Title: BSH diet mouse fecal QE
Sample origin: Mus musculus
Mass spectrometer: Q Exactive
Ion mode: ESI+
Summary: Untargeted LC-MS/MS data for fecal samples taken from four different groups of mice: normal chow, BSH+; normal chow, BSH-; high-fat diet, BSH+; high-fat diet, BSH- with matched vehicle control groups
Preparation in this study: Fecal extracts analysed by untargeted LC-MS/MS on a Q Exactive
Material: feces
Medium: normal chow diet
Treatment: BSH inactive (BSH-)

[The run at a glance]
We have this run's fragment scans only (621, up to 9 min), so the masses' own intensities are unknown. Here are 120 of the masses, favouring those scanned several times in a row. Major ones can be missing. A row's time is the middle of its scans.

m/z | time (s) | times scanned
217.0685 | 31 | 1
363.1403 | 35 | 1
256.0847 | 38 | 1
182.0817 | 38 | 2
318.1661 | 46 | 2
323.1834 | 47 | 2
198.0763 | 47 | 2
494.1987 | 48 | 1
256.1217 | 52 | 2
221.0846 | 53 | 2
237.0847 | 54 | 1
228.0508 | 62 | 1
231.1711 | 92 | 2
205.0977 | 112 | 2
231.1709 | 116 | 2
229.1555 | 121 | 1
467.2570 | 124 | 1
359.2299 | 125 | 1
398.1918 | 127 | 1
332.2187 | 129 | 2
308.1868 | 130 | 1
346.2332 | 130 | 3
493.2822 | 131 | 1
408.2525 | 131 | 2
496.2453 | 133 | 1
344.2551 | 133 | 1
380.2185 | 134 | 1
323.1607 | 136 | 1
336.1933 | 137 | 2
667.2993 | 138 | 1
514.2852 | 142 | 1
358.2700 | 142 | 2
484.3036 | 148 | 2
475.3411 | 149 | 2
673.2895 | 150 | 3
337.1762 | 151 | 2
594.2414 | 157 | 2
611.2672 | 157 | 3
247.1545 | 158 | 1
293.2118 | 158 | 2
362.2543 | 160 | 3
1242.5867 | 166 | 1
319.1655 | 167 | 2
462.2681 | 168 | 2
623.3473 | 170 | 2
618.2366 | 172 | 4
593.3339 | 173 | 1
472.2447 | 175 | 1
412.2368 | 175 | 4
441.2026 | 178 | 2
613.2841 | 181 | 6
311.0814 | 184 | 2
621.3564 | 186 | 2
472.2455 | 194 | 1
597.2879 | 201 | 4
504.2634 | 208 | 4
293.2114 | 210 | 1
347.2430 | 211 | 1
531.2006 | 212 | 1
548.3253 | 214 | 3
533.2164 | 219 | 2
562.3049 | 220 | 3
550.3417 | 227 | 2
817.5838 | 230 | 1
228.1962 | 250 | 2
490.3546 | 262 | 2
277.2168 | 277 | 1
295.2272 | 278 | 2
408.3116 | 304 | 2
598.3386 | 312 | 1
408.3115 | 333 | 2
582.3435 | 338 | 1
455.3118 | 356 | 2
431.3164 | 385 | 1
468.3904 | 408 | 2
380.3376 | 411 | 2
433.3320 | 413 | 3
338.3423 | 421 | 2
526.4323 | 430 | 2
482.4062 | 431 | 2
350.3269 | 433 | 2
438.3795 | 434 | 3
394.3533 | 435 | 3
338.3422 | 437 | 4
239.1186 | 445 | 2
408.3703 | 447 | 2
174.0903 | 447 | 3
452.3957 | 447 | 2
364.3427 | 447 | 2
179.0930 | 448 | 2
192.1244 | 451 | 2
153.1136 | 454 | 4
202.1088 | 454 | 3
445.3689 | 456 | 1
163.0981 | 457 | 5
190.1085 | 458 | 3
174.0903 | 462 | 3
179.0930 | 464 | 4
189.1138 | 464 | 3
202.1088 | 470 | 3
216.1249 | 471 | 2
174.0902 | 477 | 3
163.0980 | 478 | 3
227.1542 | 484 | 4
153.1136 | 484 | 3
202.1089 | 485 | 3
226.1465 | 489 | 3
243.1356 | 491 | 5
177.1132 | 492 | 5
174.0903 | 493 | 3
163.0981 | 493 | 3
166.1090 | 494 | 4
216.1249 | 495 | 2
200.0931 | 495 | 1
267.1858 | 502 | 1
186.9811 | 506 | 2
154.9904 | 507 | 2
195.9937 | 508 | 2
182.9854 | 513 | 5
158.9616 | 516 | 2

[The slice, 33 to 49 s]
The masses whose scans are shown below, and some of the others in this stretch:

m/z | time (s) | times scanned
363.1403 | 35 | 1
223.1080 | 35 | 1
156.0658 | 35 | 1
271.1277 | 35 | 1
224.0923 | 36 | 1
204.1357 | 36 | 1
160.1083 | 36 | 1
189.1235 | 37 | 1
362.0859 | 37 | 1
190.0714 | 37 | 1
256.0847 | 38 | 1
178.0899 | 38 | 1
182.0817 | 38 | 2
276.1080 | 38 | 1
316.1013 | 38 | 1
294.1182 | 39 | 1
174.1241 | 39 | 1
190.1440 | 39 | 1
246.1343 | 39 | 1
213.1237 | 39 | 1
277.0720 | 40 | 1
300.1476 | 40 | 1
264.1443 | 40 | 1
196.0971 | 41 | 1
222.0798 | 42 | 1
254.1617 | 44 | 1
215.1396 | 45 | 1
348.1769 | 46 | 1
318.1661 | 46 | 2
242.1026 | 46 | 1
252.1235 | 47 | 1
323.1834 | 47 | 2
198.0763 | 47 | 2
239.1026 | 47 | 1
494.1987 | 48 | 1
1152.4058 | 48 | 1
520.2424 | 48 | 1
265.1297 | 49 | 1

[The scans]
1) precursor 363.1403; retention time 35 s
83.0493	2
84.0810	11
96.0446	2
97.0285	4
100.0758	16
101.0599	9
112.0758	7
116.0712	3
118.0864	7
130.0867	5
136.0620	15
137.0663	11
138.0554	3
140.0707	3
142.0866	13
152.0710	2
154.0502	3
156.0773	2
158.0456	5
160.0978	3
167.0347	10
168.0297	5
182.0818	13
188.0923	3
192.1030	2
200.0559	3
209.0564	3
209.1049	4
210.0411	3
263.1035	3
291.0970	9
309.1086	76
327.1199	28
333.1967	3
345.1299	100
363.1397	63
C14H23N2O9+; most likely C14H22N2O9 as [M+H]+. No structure assigned.
Fragment ions: 363.1397 = C14H23N2O9+ precursor; 345.1299 = C14H21N2O8+ (loss of H2O); 327.1199 = C14H19N2O7+ (loss of 2 H2O); 309.1086 = C14H17N2O6+ (loss of 3 H2O); 182.0818 = C9H12NO3+; 168.0297 = C7H6NO4+; 167.0347 = C8H7O4+; 158.0456 = C6H8NO4+; 142.0866 = C7H12NO2+; 130.0867 = C6H12NO2+; 118.0864 = C5H12NO2+; 112.0758 = C6H10NO+; 101.0599 = C5H9O2+; 100.0758 = C5H10NO+; 84.0810 = C5H10N+

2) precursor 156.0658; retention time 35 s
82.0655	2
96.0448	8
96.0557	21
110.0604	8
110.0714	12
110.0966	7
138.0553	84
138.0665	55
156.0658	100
The ion is C7H10NO3+.

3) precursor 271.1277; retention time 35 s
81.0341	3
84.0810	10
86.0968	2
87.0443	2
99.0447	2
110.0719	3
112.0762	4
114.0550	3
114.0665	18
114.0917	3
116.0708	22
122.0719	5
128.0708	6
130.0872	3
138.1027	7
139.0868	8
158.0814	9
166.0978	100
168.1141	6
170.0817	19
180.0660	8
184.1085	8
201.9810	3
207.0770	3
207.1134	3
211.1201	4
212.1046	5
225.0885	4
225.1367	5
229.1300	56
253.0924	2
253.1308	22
By mass alone: 170.0817 C8H12NO3+, 166.0978 C8H12N3O+, 158.0814 C7H12NO3+, 139.0868 C7H11N2O+, 138.1027 C7H12N3+, 128.0708 C6H10NO2+, 116.0708 C5H10NO2+, 114.0665 C4H8N3O+, 84.0810 C5H10N+. No confident formula. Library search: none.

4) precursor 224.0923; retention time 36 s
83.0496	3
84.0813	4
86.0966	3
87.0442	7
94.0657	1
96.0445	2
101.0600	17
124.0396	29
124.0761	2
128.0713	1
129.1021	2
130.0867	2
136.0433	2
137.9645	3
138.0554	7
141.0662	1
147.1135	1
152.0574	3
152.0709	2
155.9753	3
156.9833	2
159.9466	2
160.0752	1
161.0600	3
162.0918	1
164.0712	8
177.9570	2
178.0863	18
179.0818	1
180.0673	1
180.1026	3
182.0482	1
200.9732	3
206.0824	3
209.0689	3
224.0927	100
The ion is C11H14NO4+.
Fragment ions: 224.0927 = C11H14NO4+ precursor; 209.0689 = C10H11NO4+•; 206.0824 = C11H12NO3+ (loss of H2O); 180.1026 = C10H14NO2+ (loss of CO2); 178.0863 = C10H12NO2+ (loss of CH2O2); 164.0712 = C9H10NO2+ (loss of C2H4O2); 161.0600 = C10H9O2+ (loss of CH5NO2); 160.0752 = C10H10NO+ (loss of CH2O2 + H2O); 152.0709 = C8H10NO2+ (loss of C3H4O2); 138.0554 = C7H8NO2+ (loss of C4H6O2); 128.0713 = C6H10NO2+ (loss of C5H4O2); 124.0761 = C7H10NO+; 124.0396 = C6H6NO2+; 101.0600 = C5H9O2+; 96.0445 = C5H6NO+; 94.0657 = C6H8N+; 87.0442 = C4H7O2+; 84.0813 = C5H10N+; 83.0496 = C5H7O+
Chance of each structure for C11H14NO4 [M]+: O=C(O)CCCC[n+]1cccc(C(=O)O)c1 (in silico) 0.11; CC(C)C(C(=O)O)[n+]1cccc(C(=O)O)c1 (in silico) 0.03; not listed 0.86

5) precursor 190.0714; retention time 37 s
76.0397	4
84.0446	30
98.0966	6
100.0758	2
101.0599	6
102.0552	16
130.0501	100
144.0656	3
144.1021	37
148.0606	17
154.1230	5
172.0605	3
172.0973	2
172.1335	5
[M+H]+, C7H11NO5, CC(O)=NC(CCC(=O)O)C(=O)O, N-acetyl-dl-glutamic acid [level 2]. Compound class: Organic acids and derivatives > Carboxylic acids and derivatives.
Fragment ions: 172.0605 = C7H10NO4+ (loss of H2O); 148.0606 = C5H10NO4+ (loss of C2H2O); 144.0656 = C6H10NO3+ (loss of CH2O2); 130.0501 = C5H8NO3+ (loss of C2H4O2); 102.0552 = C4H8NO2+ (loss of C3H4O3); 84.0446 = C4H6NO+

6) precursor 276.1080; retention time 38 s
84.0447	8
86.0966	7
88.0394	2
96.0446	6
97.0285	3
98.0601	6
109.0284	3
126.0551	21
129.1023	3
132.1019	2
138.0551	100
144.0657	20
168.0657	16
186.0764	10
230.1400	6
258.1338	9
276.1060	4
[M+H-H2O]+ of C11H19NO8, probably N-Acetylmuramic Acid, CC(=O)NC1C(O)OC(CO)C(O)C1OC(C)C(=O)O. Likely class: Organooxygen compounds.
Fragment ions: 276.1060 = C11H18NO7+ precursor; 186.0764 = C8H12NO4+ (loss of C3H6O3); 168.0657 = C8H10NO3+; 144.0657 = C6H10NO3+; 138.0551 = C7H8NO2+; 126.0551 = C6H8NO2+; 98.0601 = C5H8NO+; 96.0446 = C5H6NO+; 86.0966 = C5H12N+; 84.0447 = C4H6NO+
Chance of each structure: N-Acetylmuramic Acid, CC(=O)NC1C(O)OC(CO)C(O)C1OC(C)C(=O)O as [M+H-H2O]+ 0.76; CC(O)=NC1C2OCC(O2)C(O)C1OC(C)C(=O)O as [M+H]+ 0.13; not listed 0.11

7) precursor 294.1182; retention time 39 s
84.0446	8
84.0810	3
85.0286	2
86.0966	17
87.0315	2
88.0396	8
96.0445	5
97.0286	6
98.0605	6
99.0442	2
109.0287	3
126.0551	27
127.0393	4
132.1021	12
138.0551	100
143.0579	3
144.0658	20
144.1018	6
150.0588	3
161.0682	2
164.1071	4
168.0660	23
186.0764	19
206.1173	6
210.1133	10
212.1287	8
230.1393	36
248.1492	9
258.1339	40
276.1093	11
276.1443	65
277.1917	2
Comes out with scan 6, and together they fit one molecule, C11H19NO8, as [M+H-H2O]+ there and [M+H]+ here. [M+H]+ of C11H19NO8; best candidate, uncertain: N-Acetylmuramic Acid, CC(=O)NC1C(O)OC(CO)C(O)C1OC(C)C(=O)O. Likely class: Organooxygen compounds.
Fragment ions: 186.0764 = C8H12NO4+; 168.0660 = C8H10NO3+; 164.1071 = C10H14NO+; 144.1018 = C7H14NO2+; 144.0658 = C6H10NO3+; 138.0551 = C7H8NO2+; 132.1021 = C6H14NO2+; 127.0393 = C6H7O3+; 126.0551 = C6H8NO2+; 98.0605 = C5H8NO+; 97.0286 = C5H5O2+; 96.0445 = C5H6NO+; 88.0396 = C3H6NO2+; 86.0966 = C5H12N+; 84.0446 = C4H6NO+
Chance of each structure for C11H19NO8 [M+H]+: N-Acetylmuramic Acid, CC(=O)NC1C(O)OC(CO)C(O)C1OC(C)C(=O)O 0.68; not listed 0.32

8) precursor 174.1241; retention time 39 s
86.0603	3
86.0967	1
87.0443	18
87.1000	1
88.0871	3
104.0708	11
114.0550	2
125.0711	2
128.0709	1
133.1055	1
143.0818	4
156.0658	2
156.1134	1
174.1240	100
C7H16N3O2+; most likely C7H15N3O2 as [M+H]+. No structure assigned. Likely class: Carboxylic acids and derivatives.
Fragment ions: 174.1240 = C7H16N3O2+ precursor; 143.0818 = C6H11N2O2+ (loss of CH5N); 128.0709 = C6H10NO2+ (loss of CH6N2); 125.0711 = C6H9N2O+; 114.0550 = C5H8NO2+ (loss of C2H8N2); 104.0708 = C4H10NO2+ (loss of C3H6N2); 88.0871 = C3H10N3+ (loss of C4H6O2); 87.0443 = C4H7O2+ (loss of C3H9N3); 86.0967 = C5H12N+ (loss of C2H4N2O2); 86.0603 = C4H8NO+ (loss of C3H8N2O)
Chance of each structure for C7H15N3O2 [M+H]+: CN=C(NC)NCCCC(=O)O (in silico) 0.23; not listed 0.77

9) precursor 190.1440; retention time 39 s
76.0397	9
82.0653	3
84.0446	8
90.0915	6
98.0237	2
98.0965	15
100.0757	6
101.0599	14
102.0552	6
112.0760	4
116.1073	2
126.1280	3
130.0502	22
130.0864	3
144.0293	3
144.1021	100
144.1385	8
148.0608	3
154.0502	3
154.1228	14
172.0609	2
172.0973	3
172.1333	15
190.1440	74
C9H20NO3+; most likely C9H19NO3 as [M+H]+. No structure assigned.
Fragment ions: 190.1440 = C9H20NO3+ precursor; 172.1333 = C9H18NO2+ (loss of H2O); 154.1228 = C9H16NO+ (loss of 2 H2O); 144.1385 = C8H18NO+ (loss of CH2O2); 144.1021 = C7H14NO2+ (loss of C2H6O); 112.0760 = C6H10NO+; 102.0552 = C4H8NO2+ (loss of C5H12O); 101.0599 = C5H9O2+ (loss of C4H11NO); 100.0757 = C5H10NO+ (loss of C4H10O2); 98.0965 = C6H12N+ (loss of C3H8O3); 90.0915 = C4H12NO+; 84.0446 = C4H6NO+; 76.0397 = C2H6NO2+

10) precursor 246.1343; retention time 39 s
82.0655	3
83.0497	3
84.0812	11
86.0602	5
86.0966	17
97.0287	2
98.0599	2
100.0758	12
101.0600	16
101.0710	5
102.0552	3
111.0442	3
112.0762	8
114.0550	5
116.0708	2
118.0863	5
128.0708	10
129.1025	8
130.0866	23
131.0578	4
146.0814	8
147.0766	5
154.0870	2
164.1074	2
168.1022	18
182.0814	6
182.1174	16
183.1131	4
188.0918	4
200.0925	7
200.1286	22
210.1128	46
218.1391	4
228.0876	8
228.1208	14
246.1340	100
The ion is C11H20NO5+.
Fragment ions: 246.1340 = C11H20NO5+ precursor; 218.1391 = C10H20NO4+ (loss of CO); 210.1128 = C11H16NO3+ (loss of 2 H2O); 200.1286 = C10H18NO3+ (loss of CH2O2); 200.0925 = C9H14NO4+ (loss of C2H6O); 188.0918 = C8H14NO4+ (loss of C3H6O); 182.1174 = C10H16NO2+ (loss of CH2O2 + H2O); 182.0814 = C9H12NO3+; 168.1022 = C9H14NO2+ (loss of C2H6O3); 164.1074 = C10H14NO+; 154.0870 = C8H12NO2+ (loss of C3H8O3); 146.0814 = C6H12NO3+; 130.0866 = C6H12NO2+; 128.0708 = C6H10NO2+; 118.0863 = C5H12NO2+; 116.0708 = C5H10NO2+; 114.0550 = C5H8NO2+; 112.0762 = C6H10NO+; 111.0442 = C6H7O2+; 102.0552 = C4H8NO2+; 101.0600 = C5H9O2+; 100.0758 = C5H10NO+; 98.0599 = C5H8NO+; 97.0287 = C5H5O2+; 86.0966 = C5H12N+; 86.0602 = C4H8NO+; 84.0812 = C5H10N+; 83.0497 = C5H7O+; 82.0655 = C5H8N+

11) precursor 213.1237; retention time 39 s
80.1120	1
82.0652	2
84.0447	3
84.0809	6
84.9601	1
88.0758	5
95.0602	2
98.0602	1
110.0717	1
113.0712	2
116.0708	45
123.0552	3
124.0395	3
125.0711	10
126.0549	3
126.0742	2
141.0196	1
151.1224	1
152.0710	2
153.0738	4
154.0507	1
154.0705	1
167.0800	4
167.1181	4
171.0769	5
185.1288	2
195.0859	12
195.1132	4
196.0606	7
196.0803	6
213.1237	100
C10H17N2O3+; most likely C10H16N2O3 as [M+H]+. No structure assigned. Likely class: Carboxylic acids and derivatives.
Fragment ions: 213.1237 = C10H17N2O3+ precursor; 195.1132 = C10H15N2O2+ (loss of H2O); 185.1288 = C9H17N2O2+ (loss of CO); 171.0769 = C7H11N2O3+ (loss of C3H6); 167.1181 = C9H15N2O+ (loss of CH2O2); 126.0549 = C6H8NO2+ (loss of C4H9NO); 125.0711 = C6H9N2O+ (loss of C4H8O2); 124.0395 = C6H6NO2+ (loss of C4H11NO); 123.0552 = C6H7N2O+ (loss of C4H10O2); 116.0708 = C5H10NO2+ (loss of C5H7NO); 113.0712 = C5H9N2O+; 88.0758 = C4H10NO+; 84.0809 = C5H10N+; 84.0447 = C4H6NO+
Chance of each structure for C10H16N2O3 [M+H]+: Pro-Pro, O=C(O)C1CCCN1C(=O)C1CCCN1 0.17; 1-(2-aminopent-4-enoyl)pyrrolidine-2-carboxylic acid, C=CCC(N)C(=O)N1CCCC1C(=O)O 0.05; not listed 0.78

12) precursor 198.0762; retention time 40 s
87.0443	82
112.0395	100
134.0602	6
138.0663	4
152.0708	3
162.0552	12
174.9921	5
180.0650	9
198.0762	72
C9H12NO4+; most likely C9H11NO4 as [M+H]+. No structure assigned.
Fragment ions: 198.0762 = C9H12NO4+ precursor; 180.0650 = C9H10NO3+ (loss of H2O); 162.0552 = C9H8NO2+ (loss of 2 H2O); 134.0602 = C8H8NO+ (loss of CH2O2 + H2O); 112.0395 = C5H6NO2+ (loss of C4H6O2); 87.0443 = C4H7O2+

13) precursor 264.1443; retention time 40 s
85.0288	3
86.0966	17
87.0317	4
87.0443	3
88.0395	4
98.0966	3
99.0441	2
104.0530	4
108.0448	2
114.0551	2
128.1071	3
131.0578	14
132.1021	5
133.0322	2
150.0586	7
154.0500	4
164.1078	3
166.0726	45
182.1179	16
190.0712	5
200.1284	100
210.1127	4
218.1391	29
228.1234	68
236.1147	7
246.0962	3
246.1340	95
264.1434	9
Level 3: related to the [M+H]+ ion of a known compound, CC(C)CC(NC(C=O)C(O)C(O)C(O)CO)C(=O)O, with -CH2O (-30.0106 Da). That gives C11H21NO6 ([M+H]+). The link is tentative.
Fragment ions: 264.1434 = C11H22NO6+ precursor; 246.1340 = C11H20NO5+ (loss of H2O); 228.1234 = C11H18NO4+ (loss of 2 H2O); 218.1391 = C10H20NO4+ (loss of CH2O2); 210.1127 = C11H16NO3+ (loss of 3 H2O); 200.1284 = C10H18NO3+ (loss of CH2O2 + H2O); 190.0712 = C7H12NO5+ (loss of C4H10O); 182.1179 = C10H16NO2+; 164.1078 = C10H14NO+; 132.1021 = C6H14NO2+; 128.1071 = C7H14NO+; 114.0551 = C5H8NO2+; 99.0441 = C5H7O2+; 98.0966 = C6H12N+; 88.0395 = C3H6NO2+; 87.0443 = C4H7O2+; 86.0966 = C5H12N+; 85.0288 = C4H5O2+

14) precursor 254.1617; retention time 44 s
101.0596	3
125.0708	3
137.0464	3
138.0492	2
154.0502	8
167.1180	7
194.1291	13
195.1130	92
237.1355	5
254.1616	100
The ion is C11H20N5O2+. Likely class: Carboxylic acids and derivatives.
Fragment ions: 254.1616 = C11H20N5O2+ precursor; 237.1355 = C11H17N4O2+ (loss of NH3); 195.1130 = C10H15N2O2+ (loss of CH5N3); 194.1291 = C10H16N3O+ (loss of CH4N2O); 167.1180 = C9H15N2O+ (loss of C2H5N3O)

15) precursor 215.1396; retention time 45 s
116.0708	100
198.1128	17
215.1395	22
[M+H]+ of C10H18N2O3; a weak lead is Valylproline, CC(C)C(N)C(=O)N1CCCC1C(=O)O or something close to it. Likely class: Carboxylic acids and derivatives.
Fragment ions: 215.1395 = C10H19N2O3+ precursor; 198.1128 = C10H16NO3+ (loss of NH3); 116.0708 = C5H10NO2+ (loss of C5H9NO)

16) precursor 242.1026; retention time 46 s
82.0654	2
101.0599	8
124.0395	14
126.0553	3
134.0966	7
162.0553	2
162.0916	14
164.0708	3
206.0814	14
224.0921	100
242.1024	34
C11H16NO5+; most likely C11H15NO5 as [M+H]+. No structure assigned.
Fragment ions: 242.1024 = C11H16NO5+ precursor; 224.0921 = C11H14NO4+ (loss of H2O); 206.0814 = C11H12NO3+ (loss of 2 H2O); 162.0916 = C10H12NO+ (loss of CH4O4); 134.0966 = C9H12N+; 124.0395 = C6H6NO2+; 101.0599 = C5H9O2+

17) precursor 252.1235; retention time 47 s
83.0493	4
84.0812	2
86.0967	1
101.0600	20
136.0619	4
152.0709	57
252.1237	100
Tentative composition C13H18NO4+.
Fragment ions: 252.1237 = C13H18NO4+ precursor; 152.0709 = C8H10NO2+; 101.0600 = C5H9O2+; 83.0493 = C5H7O+

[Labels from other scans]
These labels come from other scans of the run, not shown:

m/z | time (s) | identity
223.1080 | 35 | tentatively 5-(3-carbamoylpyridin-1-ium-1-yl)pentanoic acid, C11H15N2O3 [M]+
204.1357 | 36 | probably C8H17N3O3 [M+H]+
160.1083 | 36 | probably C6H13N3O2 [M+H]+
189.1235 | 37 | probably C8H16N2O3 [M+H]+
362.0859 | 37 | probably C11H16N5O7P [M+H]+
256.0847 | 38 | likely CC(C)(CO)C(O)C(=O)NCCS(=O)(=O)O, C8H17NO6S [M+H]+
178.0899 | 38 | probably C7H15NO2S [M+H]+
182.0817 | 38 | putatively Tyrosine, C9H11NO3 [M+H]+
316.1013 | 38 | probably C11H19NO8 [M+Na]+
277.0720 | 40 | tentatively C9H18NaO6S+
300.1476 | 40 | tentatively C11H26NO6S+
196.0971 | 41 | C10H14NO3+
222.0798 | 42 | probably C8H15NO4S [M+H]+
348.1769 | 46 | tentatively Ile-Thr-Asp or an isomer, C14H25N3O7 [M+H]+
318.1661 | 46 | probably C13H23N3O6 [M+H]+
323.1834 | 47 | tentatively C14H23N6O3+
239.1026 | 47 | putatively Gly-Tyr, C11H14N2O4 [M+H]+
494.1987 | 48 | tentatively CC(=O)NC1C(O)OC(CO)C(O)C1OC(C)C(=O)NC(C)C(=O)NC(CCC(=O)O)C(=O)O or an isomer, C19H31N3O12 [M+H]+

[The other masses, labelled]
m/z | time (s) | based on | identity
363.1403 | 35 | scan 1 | probably C14H22N2O9 [M+H]+
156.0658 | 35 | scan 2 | probably C7H10NO3+
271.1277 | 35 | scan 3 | no label
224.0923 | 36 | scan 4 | C11H14NO4+
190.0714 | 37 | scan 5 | putatively N-acetyl-dl-glutamic acid, C7H11NO5 [M+H]+
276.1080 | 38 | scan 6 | likely N-Acetylmuramic Acid, C11H19NO8 [M+H-H2O]+
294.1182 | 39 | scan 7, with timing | probably [M+H]+ of the molecule that gives 276.1080 (likely N-Acetylmuramic Acid)
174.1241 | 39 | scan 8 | probably C7H15N3O2 [M+H]+
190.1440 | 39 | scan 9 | probably C9H19NO3 [M+H]+
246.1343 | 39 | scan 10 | C11H20NO5+
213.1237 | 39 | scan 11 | probably C10H16N2O3 [M+H]+
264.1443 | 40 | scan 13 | probably C11H21NO6 [M+H]+
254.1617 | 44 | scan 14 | C11H20N5O2+
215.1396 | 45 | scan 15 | tentatively Valylproline or an isomer, C10H18N2O3 [M+H]+
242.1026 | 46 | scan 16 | probably C11H15NO5 [M+H]+
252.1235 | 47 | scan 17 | tentatively C13H18NO4+
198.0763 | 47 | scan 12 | probably C9H11NO4 [M+H]+
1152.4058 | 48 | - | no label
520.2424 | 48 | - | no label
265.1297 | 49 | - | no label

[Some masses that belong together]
- At 38 s, 2 masses probably come from one molecule, likely N-Acetylmuramic Acid (C11H19NO8): 276.1080 [M+H-H2O]+ and 294.1182 [M+H]+.